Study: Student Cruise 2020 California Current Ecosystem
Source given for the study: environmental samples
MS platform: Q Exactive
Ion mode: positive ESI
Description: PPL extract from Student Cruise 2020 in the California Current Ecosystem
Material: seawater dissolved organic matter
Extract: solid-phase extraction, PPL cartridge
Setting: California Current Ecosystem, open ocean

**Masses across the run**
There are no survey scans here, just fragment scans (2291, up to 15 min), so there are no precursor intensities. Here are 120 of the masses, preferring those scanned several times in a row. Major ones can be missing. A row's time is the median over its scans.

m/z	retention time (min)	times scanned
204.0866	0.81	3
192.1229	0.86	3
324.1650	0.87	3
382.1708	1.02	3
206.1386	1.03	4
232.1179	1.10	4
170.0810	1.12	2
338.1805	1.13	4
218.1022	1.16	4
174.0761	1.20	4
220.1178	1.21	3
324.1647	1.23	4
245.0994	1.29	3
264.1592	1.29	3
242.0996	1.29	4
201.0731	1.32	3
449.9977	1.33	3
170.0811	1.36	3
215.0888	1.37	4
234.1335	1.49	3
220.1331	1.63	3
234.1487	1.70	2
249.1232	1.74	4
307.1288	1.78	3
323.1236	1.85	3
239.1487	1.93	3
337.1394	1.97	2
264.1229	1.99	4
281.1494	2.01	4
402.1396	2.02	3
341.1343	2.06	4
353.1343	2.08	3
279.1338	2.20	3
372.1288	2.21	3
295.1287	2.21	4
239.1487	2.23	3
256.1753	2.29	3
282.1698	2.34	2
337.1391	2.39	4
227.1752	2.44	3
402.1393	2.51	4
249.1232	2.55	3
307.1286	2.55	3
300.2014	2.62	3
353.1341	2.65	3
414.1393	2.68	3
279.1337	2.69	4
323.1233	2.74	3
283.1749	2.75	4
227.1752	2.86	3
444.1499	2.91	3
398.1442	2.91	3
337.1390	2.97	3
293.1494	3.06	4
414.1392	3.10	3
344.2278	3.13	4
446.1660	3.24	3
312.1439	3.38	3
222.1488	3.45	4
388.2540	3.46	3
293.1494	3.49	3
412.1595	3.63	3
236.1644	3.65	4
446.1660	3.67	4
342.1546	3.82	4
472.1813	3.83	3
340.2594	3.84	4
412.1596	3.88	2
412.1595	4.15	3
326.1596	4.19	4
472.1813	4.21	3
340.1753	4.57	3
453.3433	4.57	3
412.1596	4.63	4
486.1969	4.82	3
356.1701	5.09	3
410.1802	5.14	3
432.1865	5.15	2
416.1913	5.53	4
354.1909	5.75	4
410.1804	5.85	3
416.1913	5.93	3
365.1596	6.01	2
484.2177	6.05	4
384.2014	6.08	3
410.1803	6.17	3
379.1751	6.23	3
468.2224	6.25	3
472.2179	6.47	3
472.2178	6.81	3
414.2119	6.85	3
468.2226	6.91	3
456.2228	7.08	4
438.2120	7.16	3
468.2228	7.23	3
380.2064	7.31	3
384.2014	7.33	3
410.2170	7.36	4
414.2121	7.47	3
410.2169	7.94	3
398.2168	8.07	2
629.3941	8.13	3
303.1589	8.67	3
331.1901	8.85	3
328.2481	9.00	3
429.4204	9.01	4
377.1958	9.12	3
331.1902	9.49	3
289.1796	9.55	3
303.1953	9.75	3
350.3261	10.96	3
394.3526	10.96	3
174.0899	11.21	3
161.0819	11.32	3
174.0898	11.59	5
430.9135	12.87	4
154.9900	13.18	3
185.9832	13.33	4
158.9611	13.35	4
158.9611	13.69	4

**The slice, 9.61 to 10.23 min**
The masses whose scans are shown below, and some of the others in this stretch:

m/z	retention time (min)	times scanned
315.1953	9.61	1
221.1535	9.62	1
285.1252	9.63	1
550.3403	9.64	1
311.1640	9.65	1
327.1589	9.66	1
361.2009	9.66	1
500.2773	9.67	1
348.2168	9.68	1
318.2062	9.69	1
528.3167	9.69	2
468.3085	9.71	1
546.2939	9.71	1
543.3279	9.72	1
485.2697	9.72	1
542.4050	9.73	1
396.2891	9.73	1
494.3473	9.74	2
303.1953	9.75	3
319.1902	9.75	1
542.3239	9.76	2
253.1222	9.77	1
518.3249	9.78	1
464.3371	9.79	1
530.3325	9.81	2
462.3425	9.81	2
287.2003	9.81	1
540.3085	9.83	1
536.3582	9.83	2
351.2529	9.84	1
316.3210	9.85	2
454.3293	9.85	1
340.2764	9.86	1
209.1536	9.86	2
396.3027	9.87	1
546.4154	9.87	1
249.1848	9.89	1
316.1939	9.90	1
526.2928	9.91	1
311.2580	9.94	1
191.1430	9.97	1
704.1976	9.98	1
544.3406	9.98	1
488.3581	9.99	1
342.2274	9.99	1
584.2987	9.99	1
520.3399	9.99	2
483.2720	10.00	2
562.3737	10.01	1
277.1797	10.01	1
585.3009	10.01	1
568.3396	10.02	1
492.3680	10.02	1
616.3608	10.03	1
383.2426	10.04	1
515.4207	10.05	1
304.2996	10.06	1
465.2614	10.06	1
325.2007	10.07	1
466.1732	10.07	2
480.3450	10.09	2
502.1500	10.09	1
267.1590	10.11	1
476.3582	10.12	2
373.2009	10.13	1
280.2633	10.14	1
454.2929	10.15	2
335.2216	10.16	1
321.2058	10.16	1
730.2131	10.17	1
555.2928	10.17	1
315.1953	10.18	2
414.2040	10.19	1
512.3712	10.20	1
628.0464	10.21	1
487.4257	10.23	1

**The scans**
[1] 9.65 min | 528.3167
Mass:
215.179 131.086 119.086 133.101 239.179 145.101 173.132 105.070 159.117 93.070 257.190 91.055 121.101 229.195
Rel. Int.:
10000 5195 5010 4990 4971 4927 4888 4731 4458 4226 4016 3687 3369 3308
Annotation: Ion formula probably C27H46NO9+.
Fragment ions:
- 91.055 C7H7+
- 93.070 C7H9+
- 105.070 C8H9+
- 119.086 C9H11+
- 121.101 C9H13+
- 131.086 C10H11+
- 133.101 C10H13+
- 145.101 C11H13+
- 159.117 C12H15+
- 173.132 C13H17+
- 215.179 C16H23+
- 229.195 C17H25+
- 239.179 C18H23+
- 257.190 C18H25O+

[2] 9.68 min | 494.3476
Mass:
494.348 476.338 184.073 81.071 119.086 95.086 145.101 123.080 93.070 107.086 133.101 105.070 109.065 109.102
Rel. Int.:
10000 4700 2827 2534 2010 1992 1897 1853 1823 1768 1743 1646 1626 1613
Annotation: Fragments with one fitting formula: 133.101 C10H13+, 119.086 C9H11+, 109.102 C8H13+, 109.065 C7H9O+, 107.086 C8H11+, 105.070 C8H9+, 95.086 C7H11+, 93.070 C7H9+, 81.071 C6H9+.

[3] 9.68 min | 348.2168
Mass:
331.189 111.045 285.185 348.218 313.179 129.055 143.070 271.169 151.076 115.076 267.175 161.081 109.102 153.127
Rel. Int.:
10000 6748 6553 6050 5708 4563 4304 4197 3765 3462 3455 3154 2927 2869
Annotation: The ion is C20H30NO4+.
Fragment ions:
- 109.102 C8H13+
- 111.045 C6H7O2+
- 115.076 C6H11O2+
- 129.055 C6H9O3+
- 143.070 C7H11O3+
- 151.076 C9H11O2+
- 153.127 C10H17O+
- 161.081 C7H13O4+
- 267.175 C19H23O+
- 271.169 C18H23O2+
- 285.185 C19H25O2+
- 348.218 C20H30NO4+ (precursor)

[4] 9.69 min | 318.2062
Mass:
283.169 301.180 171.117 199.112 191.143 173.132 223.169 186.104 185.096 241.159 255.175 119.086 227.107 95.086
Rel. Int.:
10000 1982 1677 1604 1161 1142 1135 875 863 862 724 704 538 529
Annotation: Likely formula C19H24O3 ([M+NH4]+, ion C19H28NO3+).
Fragment ions:
- 95.086 C7H11+
- 119.086 C9H11+
- 171.117 C13H15+
- 173.132 C13H17+
- 185.096 C13H13O+
- 191.143 C13H19O+
- 199.112 C14H15O+
- 241.159 C17H21O+
- 255.175 C18H23O+
- 283.169 C19H23O2+

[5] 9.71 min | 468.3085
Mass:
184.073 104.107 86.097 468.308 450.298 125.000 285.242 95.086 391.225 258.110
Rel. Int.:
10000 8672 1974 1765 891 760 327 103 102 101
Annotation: [M+H]+ of LPC 14:0, C22H46NO7P (rule-based lipid annotation).
Fragment ions:
- 86.097 C5H12N+
- 104.107 C5H14NO+
- 125.000 C2H6O4P+
- 184.073 C5H15NO4P+
- 468.308 C22H47NO7P+ (precursor)

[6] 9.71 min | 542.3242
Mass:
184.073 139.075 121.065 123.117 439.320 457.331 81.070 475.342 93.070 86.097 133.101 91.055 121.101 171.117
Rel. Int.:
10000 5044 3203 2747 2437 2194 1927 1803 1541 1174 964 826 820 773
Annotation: Likely formula C28H48NO7P ([M+H]+, ion C28H49NO7P+). Class: Glycerophospholipids.
Fragment ions:
- 81.070 C6H9+
- 86.097 C5H12N+
- 91.055 C7H7+
- 93.070 C7H9+
- 121.065 C8H9O+
- 121.101 C9H13+
- 123.117 C9H15+
- 133.101 C10H13+
- 139.075 C8H11O2+
- 171.117 C13H15+
- 184.073 C5H15NO4P+

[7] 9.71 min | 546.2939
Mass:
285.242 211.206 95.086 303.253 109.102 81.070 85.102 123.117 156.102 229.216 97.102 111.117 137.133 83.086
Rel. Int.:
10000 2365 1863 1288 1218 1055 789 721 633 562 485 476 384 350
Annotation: Tentatively the lipid SQMG 14:0 (C23H44O11S, [M+NH4]+).
Fragment ions:
- 81.070 C6H9+
- 85.102 C6H13+
- 95.086 C7H11+
- 97.102 C7H13+
- 109.102 C8H13+
- 111.117 C8H15+
- 123.117 C9H15+
- 156.102 C8H14NO2+
- 211.206 C14H27O+
- 229.216 C14H29O2+
- 285.242 C17H33O3+
- 303.253 C17H35O4+

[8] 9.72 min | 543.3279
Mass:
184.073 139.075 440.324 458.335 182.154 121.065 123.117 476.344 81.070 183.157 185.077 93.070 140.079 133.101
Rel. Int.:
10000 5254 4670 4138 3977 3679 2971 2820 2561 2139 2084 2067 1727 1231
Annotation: Likely formula C28H48NO7P ([M+H]+, ion C28H49NO7P+). The selected precursor is its M+1 isotope peak.

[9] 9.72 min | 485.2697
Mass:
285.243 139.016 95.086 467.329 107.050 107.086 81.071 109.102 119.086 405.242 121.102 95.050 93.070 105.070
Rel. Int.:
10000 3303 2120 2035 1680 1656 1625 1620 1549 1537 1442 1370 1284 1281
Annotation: Fragments with one fitting formula: 121.102 C9H13+, 119.086 C9H11+, 109.102 C8H13+, 107.086 C8H11+, 107.050 C7H7O+, 105.070 C8H9+, 95.086 C7H11+, 95.050 C6H7O+, 93.070 C7H9+, 81.071 C6H9+.

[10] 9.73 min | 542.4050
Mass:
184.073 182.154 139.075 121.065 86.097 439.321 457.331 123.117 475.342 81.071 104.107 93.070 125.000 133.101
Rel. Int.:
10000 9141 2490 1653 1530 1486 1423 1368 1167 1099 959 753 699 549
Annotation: Fragments with one fitting formula: 133.101 C10H13+, 123.117 C9H15+, 121.065 C8H9O+, 104.107 C5H14NO+, 93.070 C7H9+, 86.097 C5H12N+, 81.071 C6H9+.

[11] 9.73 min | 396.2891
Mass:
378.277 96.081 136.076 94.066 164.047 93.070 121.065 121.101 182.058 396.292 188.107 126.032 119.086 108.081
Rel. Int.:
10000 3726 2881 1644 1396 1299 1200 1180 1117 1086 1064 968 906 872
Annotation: The ion is C26H38NO2+.
Fragment ions:
- 93.070 C7H9+
- 94.066 C6H8N+
- 96.081 C6H10N+
- 108.081 C7H10N+
- 119.086 C9H11+
- 121.065 C8H9O+
- 121.101 C9H13+
- 136.076 C8H10NO+
- 188.107 C12H14NO+
- 396.292 C26H38NO2+ (precursor)

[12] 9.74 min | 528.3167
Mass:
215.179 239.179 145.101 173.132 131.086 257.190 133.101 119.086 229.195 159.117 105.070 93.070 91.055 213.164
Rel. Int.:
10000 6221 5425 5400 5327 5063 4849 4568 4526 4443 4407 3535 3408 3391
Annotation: Ion formula probably C27H46NO9+.
Fragment ions:
- 91.055 C7H7+
- 93.070 C7H9+
- 105.070 C8H9+
- 119.086 C9H11+
- 131.086 C10H11+
- 133.101 C10H13+
- 145.101 C11H13+
- 159.117 C12H15+
- 173.132 C13H17+
- 213.164 C16H21+
- 215.179 C16H23+
- 229.195 C17H25+
- 239.179 C18H23+

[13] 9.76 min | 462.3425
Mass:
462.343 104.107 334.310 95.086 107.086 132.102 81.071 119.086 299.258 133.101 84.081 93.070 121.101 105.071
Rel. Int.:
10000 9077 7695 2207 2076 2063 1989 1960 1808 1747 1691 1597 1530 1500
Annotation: Ion formula probably C24H48NO7+.
Fragment ions:
- 81.071 C6H9+
- 84.081 C5H10N+
- 93.070 C7H9+
- 95.086 C7H11+
- 104.107 C5H14NO+
- 105.071 C8H9+
- 107.086 C8H11+
- 119.086 C9H11+
- 121.101 C9H13+
- 132.102 C6H14NO2+
- 133.101 C10H13+
- 299.258 C18H35O3+
- 334.310 C22H40NO+
- 462.343 C24H48NO7+ (precursor)
Chance of each structure for C24H47NO7 [M+H]+:
- LDGCC 14:0, CCCCCCCCCCCCCC(=O)OCC(O)COC(OCC[N+](C)(C)C)C(=O)[O-] 0.11
- not listed 0.89

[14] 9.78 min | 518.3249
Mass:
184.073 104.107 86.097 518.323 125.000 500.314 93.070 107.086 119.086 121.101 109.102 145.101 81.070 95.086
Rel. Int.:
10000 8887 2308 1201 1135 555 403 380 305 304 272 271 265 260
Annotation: [M+H]+ of LPC 18:3, C26H48NO7P (rule-based lipid annotation). Double-bond position and branching are not determined.
Fragment ions:
- 86.097 C5H12N+
- 93.070 C7H9+
- 104.107 C5H14NO+
- 125.000 C2H6O4P+
- 184.073 C5H15NO4P+
- 500.314 C26H47NO6P+
- 518.323 C26H49NO7P+ (precursor)

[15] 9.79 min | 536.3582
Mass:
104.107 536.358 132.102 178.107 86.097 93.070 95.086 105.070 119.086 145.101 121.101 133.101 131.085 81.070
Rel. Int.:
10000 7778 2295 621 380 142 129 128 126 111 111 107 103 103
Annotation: Ion formula probably C30H50NO7+. A better scan would help confirm this.
Fragment ions:
- 104.107 C5H14NO+
- 132.102 C6H14NO2+
- 178.107 C7H16NO4+
- 536.358 C30H50NO7+ (precursor)

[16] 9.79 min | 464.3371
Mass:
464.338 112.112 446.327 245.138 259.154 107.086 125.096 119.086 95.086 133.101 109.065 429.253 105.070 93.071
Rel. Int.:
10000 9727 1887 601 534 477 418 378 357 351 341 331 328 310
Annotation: Ion formula probably C27H46NO5+.
Fragment ions:
- 107.086 C8H11+
- 112.112 C7H14N+
- 125.096 C8H13O+
- 259.154 C13H23O5+
- 446.327 C27H44NO4+
- 464.338 C27H46NO5+ (precursor)

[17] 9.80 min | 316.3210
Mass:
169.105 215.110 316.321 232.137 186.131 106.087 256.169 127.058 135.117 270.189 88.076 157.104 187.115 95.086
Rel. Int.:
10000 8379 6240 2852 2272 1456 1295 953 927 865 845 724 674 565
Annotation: Likely formula C19H38O2 ([M+NH4]+, ion C19H42NO2+). Some main peaks are unassigned, so the spectrum may be mixed.

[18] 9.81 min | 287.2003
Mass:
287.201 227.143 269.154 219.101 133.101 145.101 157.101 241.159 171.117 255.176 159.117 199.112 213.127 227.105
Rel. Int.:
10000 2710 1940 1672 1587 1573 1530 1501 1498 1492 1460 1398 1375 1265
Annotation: The ion is C19H27O2+.
Fragment ions:
- 133.101 C10H13+
- 145.101 C11H13+
- 157.101 C12H13+
- 159.117 C12H15+
- 171.117 C13H15+
- 199.112 C14H15O+
- 241.159 C17H21O+
- 255.176 C18H23O+
- 287.201 C19H27O2+ (precursor)

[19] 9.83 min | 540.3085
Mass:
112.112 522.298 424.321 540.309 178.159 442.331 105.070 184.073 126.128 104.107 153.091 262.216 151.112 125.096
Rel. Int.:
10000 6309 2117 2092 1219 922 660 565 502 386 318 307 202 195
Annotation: Appears at about the same time as scan 14, and the two masses fit one molecule, C26H48NO7P, as [M+H]+ there and [M+Na]+ here. Going by this scan only: Formula only (level 4): C28H46NO7P, [M+H]+.
Fragment ions:
- 105.070 C8H9+
- 112.112 C7H14N+
- 126.128 C8H16N+
- 178.159 C12H20N+
- 184.073 C5H15NO4P+
- 522.298 C28H45NO6P+
- 540.309 C28H47NO7P+ (precursor)

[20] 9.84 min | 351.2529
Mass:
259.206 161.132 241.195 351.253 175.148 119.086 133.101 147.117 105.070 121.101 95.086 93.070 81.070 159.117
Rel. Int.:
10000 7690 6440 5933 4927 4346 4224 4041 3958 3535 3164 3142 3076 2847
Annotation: The ion is C21H35O4+.
Fragment ions:
- 81.070 C6H9+
- 93.070 C7H9+
- 95.086 C7H11+
- 105.070 C8H9+
- 119.086 C9H11+
- 121.101 C9H13+
- 133.101 C10H13+
- 147.117 C11H15+
- 159.117 C12H15+
- 161.132 C12H17+
- 175.148 C13H19+
- 241.195 C18H25+
- 259.206 C18H27O+
- 351.253 C21H35O4+ (precursor)

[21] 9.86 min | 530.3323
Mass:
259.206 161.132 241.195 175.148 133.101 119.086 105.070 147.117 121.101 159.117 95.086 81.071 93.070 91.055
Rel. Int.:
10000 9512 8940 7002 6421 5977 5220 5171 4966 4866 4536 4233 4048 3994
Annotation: Likely formula C27H44O9 ([M+NH4]+, ion C27H48NO9+).
Fragment ions:
- 81.071 C6H9+
- 91.055 C7H7+
- 93.070 C7H9+
- 95.086 C7H11+
- 105.070 C8H9+
- 119.086 C9H11+
- 121.101 C9H13+
- 133.101 C10H13+
- 147.117 C11H15+
- 159.117 C12H15+
- 161.132 C12H17+
- 175.148 C13H19+
- 241.195 C18H25+
- 259.206 C18H27O+

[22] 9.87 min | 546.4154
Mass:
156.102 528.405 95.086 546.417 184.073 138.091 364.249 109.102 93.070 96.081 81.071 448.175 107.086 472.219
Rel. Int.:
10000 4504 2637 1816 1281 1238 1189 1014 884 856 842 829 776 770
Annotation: The ion is C33H56NO5+.
Fragment ions:
- 81.071 C6H9+
- 93.070 C7H9+
- 95.086 C7H11+
- 96.081 C6H10N+
- 107.086 C8H11+
- 109.102 C8H13+
- 138.091 C8H12NO+
- 156.102 C8H14NO2+
- 364.249 C21H34NO4+
- 528.405 C33H54NO4+
- 546.417 C33H56NO5+ (precursor)

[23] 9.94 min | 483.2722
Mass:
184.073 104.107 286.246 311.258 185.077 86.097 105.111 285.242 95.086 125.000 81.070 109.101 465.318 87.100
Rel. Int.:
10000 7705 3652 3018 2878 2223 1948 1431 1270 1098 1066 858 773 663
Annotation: Fragments with one fitting formula: 109.101 C8H13+, 104.107 C5H14NO+, 95.086 C7H11+, 86.097 C5H12N+, 81.070 C6H9+. Commonly read as 104.107 (choline), though other structures fit.

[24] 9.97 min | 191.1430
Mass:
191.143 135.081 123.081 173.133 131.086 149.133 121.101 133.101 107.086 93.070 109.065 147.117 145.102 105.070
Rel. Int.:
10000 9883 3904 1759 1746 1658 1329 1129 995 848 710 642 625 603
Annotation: The ion is C13H19O+.
Fragment ions:
- 93.070 C7H9+
- 105.070 C8H9+
- 107.086 C8H11+
- 109.065 C7H9O+
- 121.101 C9H13+
- 123.081 C8H11O+
- 131.086 C10H11+
- 133.101 C10H13+
- 135.081 C9H11O+
- 145.102 C11H13+
- 147.117 C11H15+
- 149.133 C11H17+
- 173.133 C13H17+
- 191.143 C13H19O+ (precursor)
Chance of each structure:
- 4-(2,6,6-trimethylcyclohex-2-en-1-ylidene)but-3-en-2-one, CC(=O)C=C=C1C(C)=CCCC1(C)C as [M+H]+ 0.13
- hydroxy-beta-ionone, CC(=O)C=CC1=C(C)CC(O)CC1(C)C as [M+H-H2O]+ 0.06
- not listed 0.81

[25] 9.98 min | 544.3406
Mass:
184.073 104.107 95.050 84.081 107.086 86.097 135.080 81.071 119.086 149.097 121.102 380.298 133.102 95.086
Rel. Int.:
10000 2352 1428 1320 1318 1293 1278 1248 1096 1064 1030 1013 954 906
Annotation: Fragments are those of a lysophosphatidylcholine. Mass fits LPC 20:4, C28H50NO7P, as [M+H]+.
Fragment ions:
- 81.071 C6H9+
- 84.081 C5H10N+
- 86.097 C5H12N+
- 95.050 C6H7O+
- 95.086 C7H11+
- 104.107 C5H14NO+
- 107.086 C8H11+
- 119.086 C9H11+
- 121.102 C9H13+
- 133.102 C10H13+
- 135.080 C9H11O+
- 149.097 C10H13O+
- 184.073 C5H15NO4P+

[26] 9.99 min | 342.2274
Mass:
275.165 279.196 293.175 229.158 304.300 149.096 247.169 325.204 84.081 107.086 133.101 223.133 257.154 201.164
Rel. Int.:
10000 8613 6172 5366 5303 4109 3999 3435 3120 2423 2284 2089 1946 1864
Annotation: The ion is C18H32NO5+.
Fragment ions:
- 107.086 C8H11+
- 133.101 C10H13+
- 149.096 C10H13O+
- 201.164 C15H21+
- 223.133 C13H19O3+
- 247.169 C16H23O2+
- 257.154 C17H21O2+
- 275.165 C17H23O3+
- 279.196 C17H27O3+
- 293.175 C17H25O4+

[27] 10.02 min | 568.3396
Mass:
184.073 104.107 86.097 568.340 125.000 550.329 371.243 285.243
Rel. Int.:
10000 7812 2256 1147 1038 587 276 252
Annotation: Fragments are those of a lysophosphatidylcholine. Mass fits LPC 22:6, C30H50NO7P, as [M+H]+.
Fragment ions:
- 86.097 C5H12N+
- 104.107 C5H14NO+
- 125.000 C2H6O4P+
- 184.073 C5H15NO4P+
- 568.340 C30H51NO7P+ (precursor)

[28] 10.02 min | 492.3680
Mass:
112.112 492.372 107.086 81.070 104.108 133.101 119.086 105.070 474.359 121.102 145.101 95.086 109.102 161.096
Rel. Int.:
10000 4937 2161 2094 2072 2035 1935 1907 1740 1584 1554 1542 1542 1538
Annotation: The ion is C29H50NO5+.
Fragment ions:
- 81.070 C6H9+
- 95.086 C7H11+
- 104.108 C5H14NO+
- 105.070 C8H9+
- 107.086 C8H11+
- 109.102 C8H13+
- 112.112 C7H14N+
- 119.086 C9H11+
- 121.102 C9H13+
- 133.101 C10H13+
- 145.101 C11H13+
- 161.096 C11H13O+
- 474.359 C29H48NO4+
- 492.372 C29H50NO5+ (precursor)

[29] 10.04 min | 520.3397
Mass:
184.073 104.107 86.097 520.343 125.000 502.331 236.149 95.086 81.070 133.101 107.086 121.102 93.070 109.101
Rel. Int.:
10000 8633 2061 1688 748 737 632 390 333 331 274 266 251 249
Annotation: lysophosphatidylcholine; LPC 18:2; C26H50NO7P; [M+H]+.
Fragment ions:
- 86.097 C5H12N+
- 104.107 C5H14NO+
- 125.000 C2H6O4P+
- 184.073 C5H15NO4P+
- 502.331 C26H49NO6P+
- 520.343 C26H51NO7P+ (precursor)

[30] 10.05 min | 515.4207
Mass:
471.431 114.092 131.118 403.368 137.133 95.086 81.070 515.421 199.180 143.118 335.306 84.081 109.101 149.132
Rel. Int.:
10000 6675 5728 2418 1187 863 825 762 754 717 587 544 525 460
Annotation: Likely formula C32H54N2O3 ([M+H]+, ion C32H55N2O3+). Class: Prenol lipids.
Fragment ions:
- 81.070 C6H9+
- 84.081 C5H10N+
- 95.086 C7H11+
- 109.101 C8H13+
- 114.092 C6H12NO+
- 131.118 C6H15N2O+
- 137.133 C10H17+
- 143.118 C7H15N2O+
- 149.132 C11H17+
- 199.180 C11H23N2O+
- 403.368 C26H47N2O+
- 471.431 C31H55N2O+
- 515.421 C32H55N2O3+ (precursor)

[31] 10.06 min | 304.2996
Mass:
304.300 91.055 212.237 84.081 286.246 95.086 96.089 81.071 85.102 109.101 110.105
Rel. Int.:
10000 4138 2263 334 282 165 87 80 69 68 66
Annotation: Benzododecinium, CCCCCCCCCCCC[N+](C)(C)Cc1ccccc1 or a close isomer (C21H38N, [M]+). Class: Benzene and substituted derivatives.
Fragment ions:
- 84.081 C5H10N+
- 91.055 C7H7+
- 212.237 C14H30N+
- 304.300 C21H38N+ (precursor)

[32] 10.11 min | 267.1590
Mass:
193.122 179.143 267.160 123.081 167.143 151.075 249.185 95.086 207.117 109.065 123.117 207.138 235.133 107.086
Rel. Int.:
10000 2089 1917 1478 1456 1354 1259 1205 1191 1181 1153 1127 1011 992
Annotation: The ion is C15H23O4+.
Fragment ions:
- 95.086 C7H11+
- 107.086 C8H11+
- 109.065 C7H9O+
- 123.081 C8H11O+
- 123.117 C9H15+
- 151.075 C9H11O2+
- 167.143 C11H19O+
- 179.143 C12H19O+
- 193.122 C12H17O2+
- 207.138 C13H19O2+
- 235.133 C14H19O3+
- 267.160 C15H23O4+ (precursor)

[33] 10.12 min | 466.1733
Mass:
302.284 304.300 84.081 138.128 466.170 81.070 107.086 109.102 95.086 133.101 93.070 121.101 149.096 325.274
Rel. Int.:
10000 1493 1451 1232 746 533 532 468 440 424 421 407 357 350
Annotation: Fragments with one fitting formula: 138.128 C9H16N+, 107.086 C8H11+, 84.081 C5H10N+, 81.070 C6H9+.

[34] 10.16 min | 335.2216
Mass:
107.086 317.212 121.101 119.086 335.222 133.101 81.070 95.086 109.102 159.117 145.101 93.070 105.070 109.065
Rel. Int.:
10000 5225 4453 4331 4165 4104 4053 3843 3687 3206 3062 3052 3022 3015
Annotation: Likely formula C20H30O4 ([M+H]+, ion C20H31O4+).
Fragment ions:
- 81.070 C6H9+
- 93.070 C7H9+
- 95.086 C7H11+
- 105.070 C8H9+
- 107.086 C8H11+
- 109.065 C7H9O+
- 109.102 C8H13+
- 119.086 C9H11+
- 121.101 C9H13+
- 133.101 C10H13+
- 145.101 C11H13+
- 159.117 C12H15+
- 317.212 C20H29O3+
- 335.222 C20H31O4+ (precursor)

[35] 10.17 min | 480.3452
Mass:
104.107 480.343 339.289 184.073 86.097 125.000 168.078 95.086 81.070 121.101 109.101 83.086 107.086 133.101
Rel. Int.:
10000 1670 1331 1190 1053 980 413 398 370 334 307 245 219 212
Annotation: Likely the lipid LPC O-16:1 (C24H50NO6P, [M+H]+).
Fragment ions:
- 86.097 C5H12N+
- 104.107 C5H14NO+
- 125.000 C2H6O4P+
- 168.078 C5H15NO3P+
- 184.073 C5H15NO4P+
- 480.343 C24H51NO6P+ (precursor)

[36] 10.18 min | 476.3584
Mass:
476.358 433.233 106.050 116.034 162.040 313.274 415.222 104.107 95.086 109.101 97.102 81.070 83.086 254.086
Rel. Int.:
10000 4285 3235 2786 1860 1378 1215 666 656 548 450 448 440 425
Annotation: Ion formula probably C25H50NO7+. A better scan would help confirm this.
Fragment ions:
- 81.070 C6H9+
- 83.086 C6H11+
- 95.086 C7H11+
- 97.102 C7H13+
- 104.107 C5H14NO+
- 106.050 C3H8NO3+
- 109.101 C8H13+
- 116.034 C4H6NO3+
- 162.040 C5H8NO5+
- 313.274 C19H37O3+
- 476.358 C25H50NO7+ (precursor)
Chance of each structure for C25H49NO7 [M+H]+:
- CCCCCCCCCCCCCCC(=O)OCC(O)COC(OCC[N+](C)(C)C)C(=O)[O-] 0.15
- not listed 0.85

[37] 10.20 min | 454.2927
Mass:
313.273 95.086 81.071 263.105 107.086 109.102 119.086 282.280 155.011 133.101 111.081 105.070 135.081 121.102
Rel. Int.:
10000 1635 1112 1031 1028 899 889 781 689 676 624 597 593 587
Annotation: [M+H]+ of LPE 16:0, C21H44NO7P (rule-based lipid annotation). Branching and the place of the chain on the backbone are not determined.
Fragment ions:
- 81.071 C6H9+
- 95.086 C7H11+
- 105.070 C8H9+
- 107.086 C8H11+
- 109.102 C8H13+
- 111.081 C7H11O+
- 119.086 C9H11+
- 121.102 C9H13+
- 133.101 C10H13+
- 135.081 C9H11O+
- 155.011 C3H8O5P+
- 282.280 C18H36NO+

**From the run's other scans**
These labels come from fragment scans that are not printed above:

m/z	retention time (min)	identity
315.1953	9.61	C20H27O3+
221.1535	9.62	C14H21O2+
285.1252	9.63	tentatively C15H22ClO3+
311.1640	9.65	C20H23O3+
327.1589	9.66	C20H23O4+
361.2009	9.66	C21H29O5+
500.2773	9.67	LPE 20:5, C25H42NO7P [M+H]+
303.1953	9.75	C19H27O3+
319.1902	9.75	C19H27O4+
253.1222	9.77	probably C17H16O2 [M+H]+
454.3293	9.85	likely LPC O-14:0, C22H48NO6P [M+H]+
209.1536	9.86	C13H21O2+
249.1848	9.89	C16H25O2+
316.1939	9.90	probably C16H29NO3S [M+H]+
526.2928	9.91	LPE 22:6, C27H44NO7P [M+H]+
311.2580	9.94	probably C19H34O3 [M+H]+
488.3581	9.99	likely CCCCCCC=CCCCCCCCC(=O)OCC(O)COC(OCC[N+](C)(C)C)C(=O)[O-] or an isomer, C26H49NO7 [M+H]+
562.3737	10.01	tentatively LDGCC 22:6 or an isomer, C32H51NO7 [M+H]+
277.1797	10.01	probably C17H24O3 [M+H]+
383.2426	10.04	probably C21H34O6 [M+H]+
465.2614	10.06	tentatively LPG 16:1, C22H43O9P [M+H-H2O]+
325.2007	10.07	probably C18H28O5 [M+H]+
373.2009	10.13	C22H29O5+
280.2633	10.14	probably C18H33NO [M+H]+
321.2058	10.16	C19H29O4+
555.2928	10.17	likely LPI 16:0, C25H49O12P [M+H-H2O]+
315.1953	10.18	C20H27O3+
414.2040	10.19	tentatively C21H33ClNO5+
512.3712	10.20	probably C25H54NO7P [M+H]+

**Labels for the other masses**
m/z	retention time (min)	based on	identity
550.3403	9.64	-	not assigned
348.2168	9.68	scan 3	C20H30NO4+
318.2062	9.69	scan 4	probably C19H24O3 [M+NH4]+
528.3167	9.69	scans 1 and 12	tentatively C27H46NO9+
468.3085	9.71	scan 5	LPC 14:0, C22H46NO7P [M+H]+
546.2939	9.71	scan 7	tentatively SQMG 14:0, C23H44O11S [M+NH4]+
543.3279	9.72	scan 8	perhaps an isotope peak of C28H49NO7P+
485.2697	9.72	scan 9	not assigned
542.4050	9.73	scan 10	not assigned
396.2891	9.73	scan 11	C26H38NO2+
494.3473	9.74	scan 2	not assigned
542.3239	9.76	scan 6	probably C28H48NO7P [M+H]+
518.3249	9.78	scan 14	LPC 18:3, C26H48NO7P [M+H]+
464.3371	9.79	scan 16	tentatively C27H46NO5+
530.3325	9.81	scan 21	probably C27H44O9 [M+NH4]+
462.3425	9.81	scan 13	tentatively C24H48NO7+
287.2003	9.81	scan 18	C19H27O2+
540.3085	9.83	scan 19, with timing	probably C28H46NO7P [M+H]+, though it may just be [M+Na]+ of the molecule that gives 518.3249 (LPC 18:3)
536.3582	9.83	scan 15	tentatively C30H50NO7+
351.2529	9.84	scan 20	C21H35O4+
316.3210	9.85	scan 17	probably C19H38O2 [M+NH4]+ (the spectrum may be mixed)
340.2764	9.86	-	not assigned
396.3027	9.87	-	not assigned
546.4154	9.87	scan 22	C33H56NO5+
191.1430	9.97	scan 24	C13H19O+
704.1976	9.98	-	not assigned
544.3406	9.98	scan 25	LPC 20:4, C28H50NO7P [M+H]+
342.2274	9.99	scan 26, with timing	probably [M+NH4]+ of the molecule that gives 325.2007 (C18H28O5)
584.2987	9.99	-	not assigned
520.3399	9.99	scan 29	LPC 18:2, C26H50NO7P [M+H]+
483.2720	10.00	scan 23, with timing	probably [M+H]+ of the molecule that gives 465.2614 (tentatively LPG 16:1)
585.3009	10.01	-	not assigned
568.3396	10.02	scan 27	LPC 22:6, C30H50NO7P [M+H]+
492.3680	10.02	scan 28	C29H50NO5+
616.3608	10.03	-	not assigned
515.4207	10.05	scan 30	probably C32H54N2O3 [M+H]+
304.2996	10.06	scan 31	Benzododecinium or an isomer, C21H38N [M]+, usually a lab contaminant
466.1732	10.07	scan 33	not assigned
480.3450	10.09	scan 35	likely LPC O-16:1, C24H50NO6P [M+H]+
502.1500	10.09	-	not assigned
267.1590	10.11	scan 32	C15H23O4+
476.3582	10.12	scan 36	tentatively C25H50NO7+
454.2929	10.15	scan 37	LPE 16:0, C21H44NO7P [M+H]+
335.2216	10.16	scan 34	probably C20H30O4 [M+H]+
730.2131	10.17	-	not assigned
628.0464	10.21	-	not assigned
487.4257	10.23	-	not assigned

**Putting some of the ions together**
- At 10.06 min, 2 masses probably come from one molecule, tentatively LPG 16:1 (C22H43O9P): 465.2614 [M+H-H2O]+ and 483.2720 [M+H]+.
- At 10.07 min, 2 masses probably come from one molecule, C18H28O5: 325.2007 [M+H]+ and 342.2274 [M+NH4]+.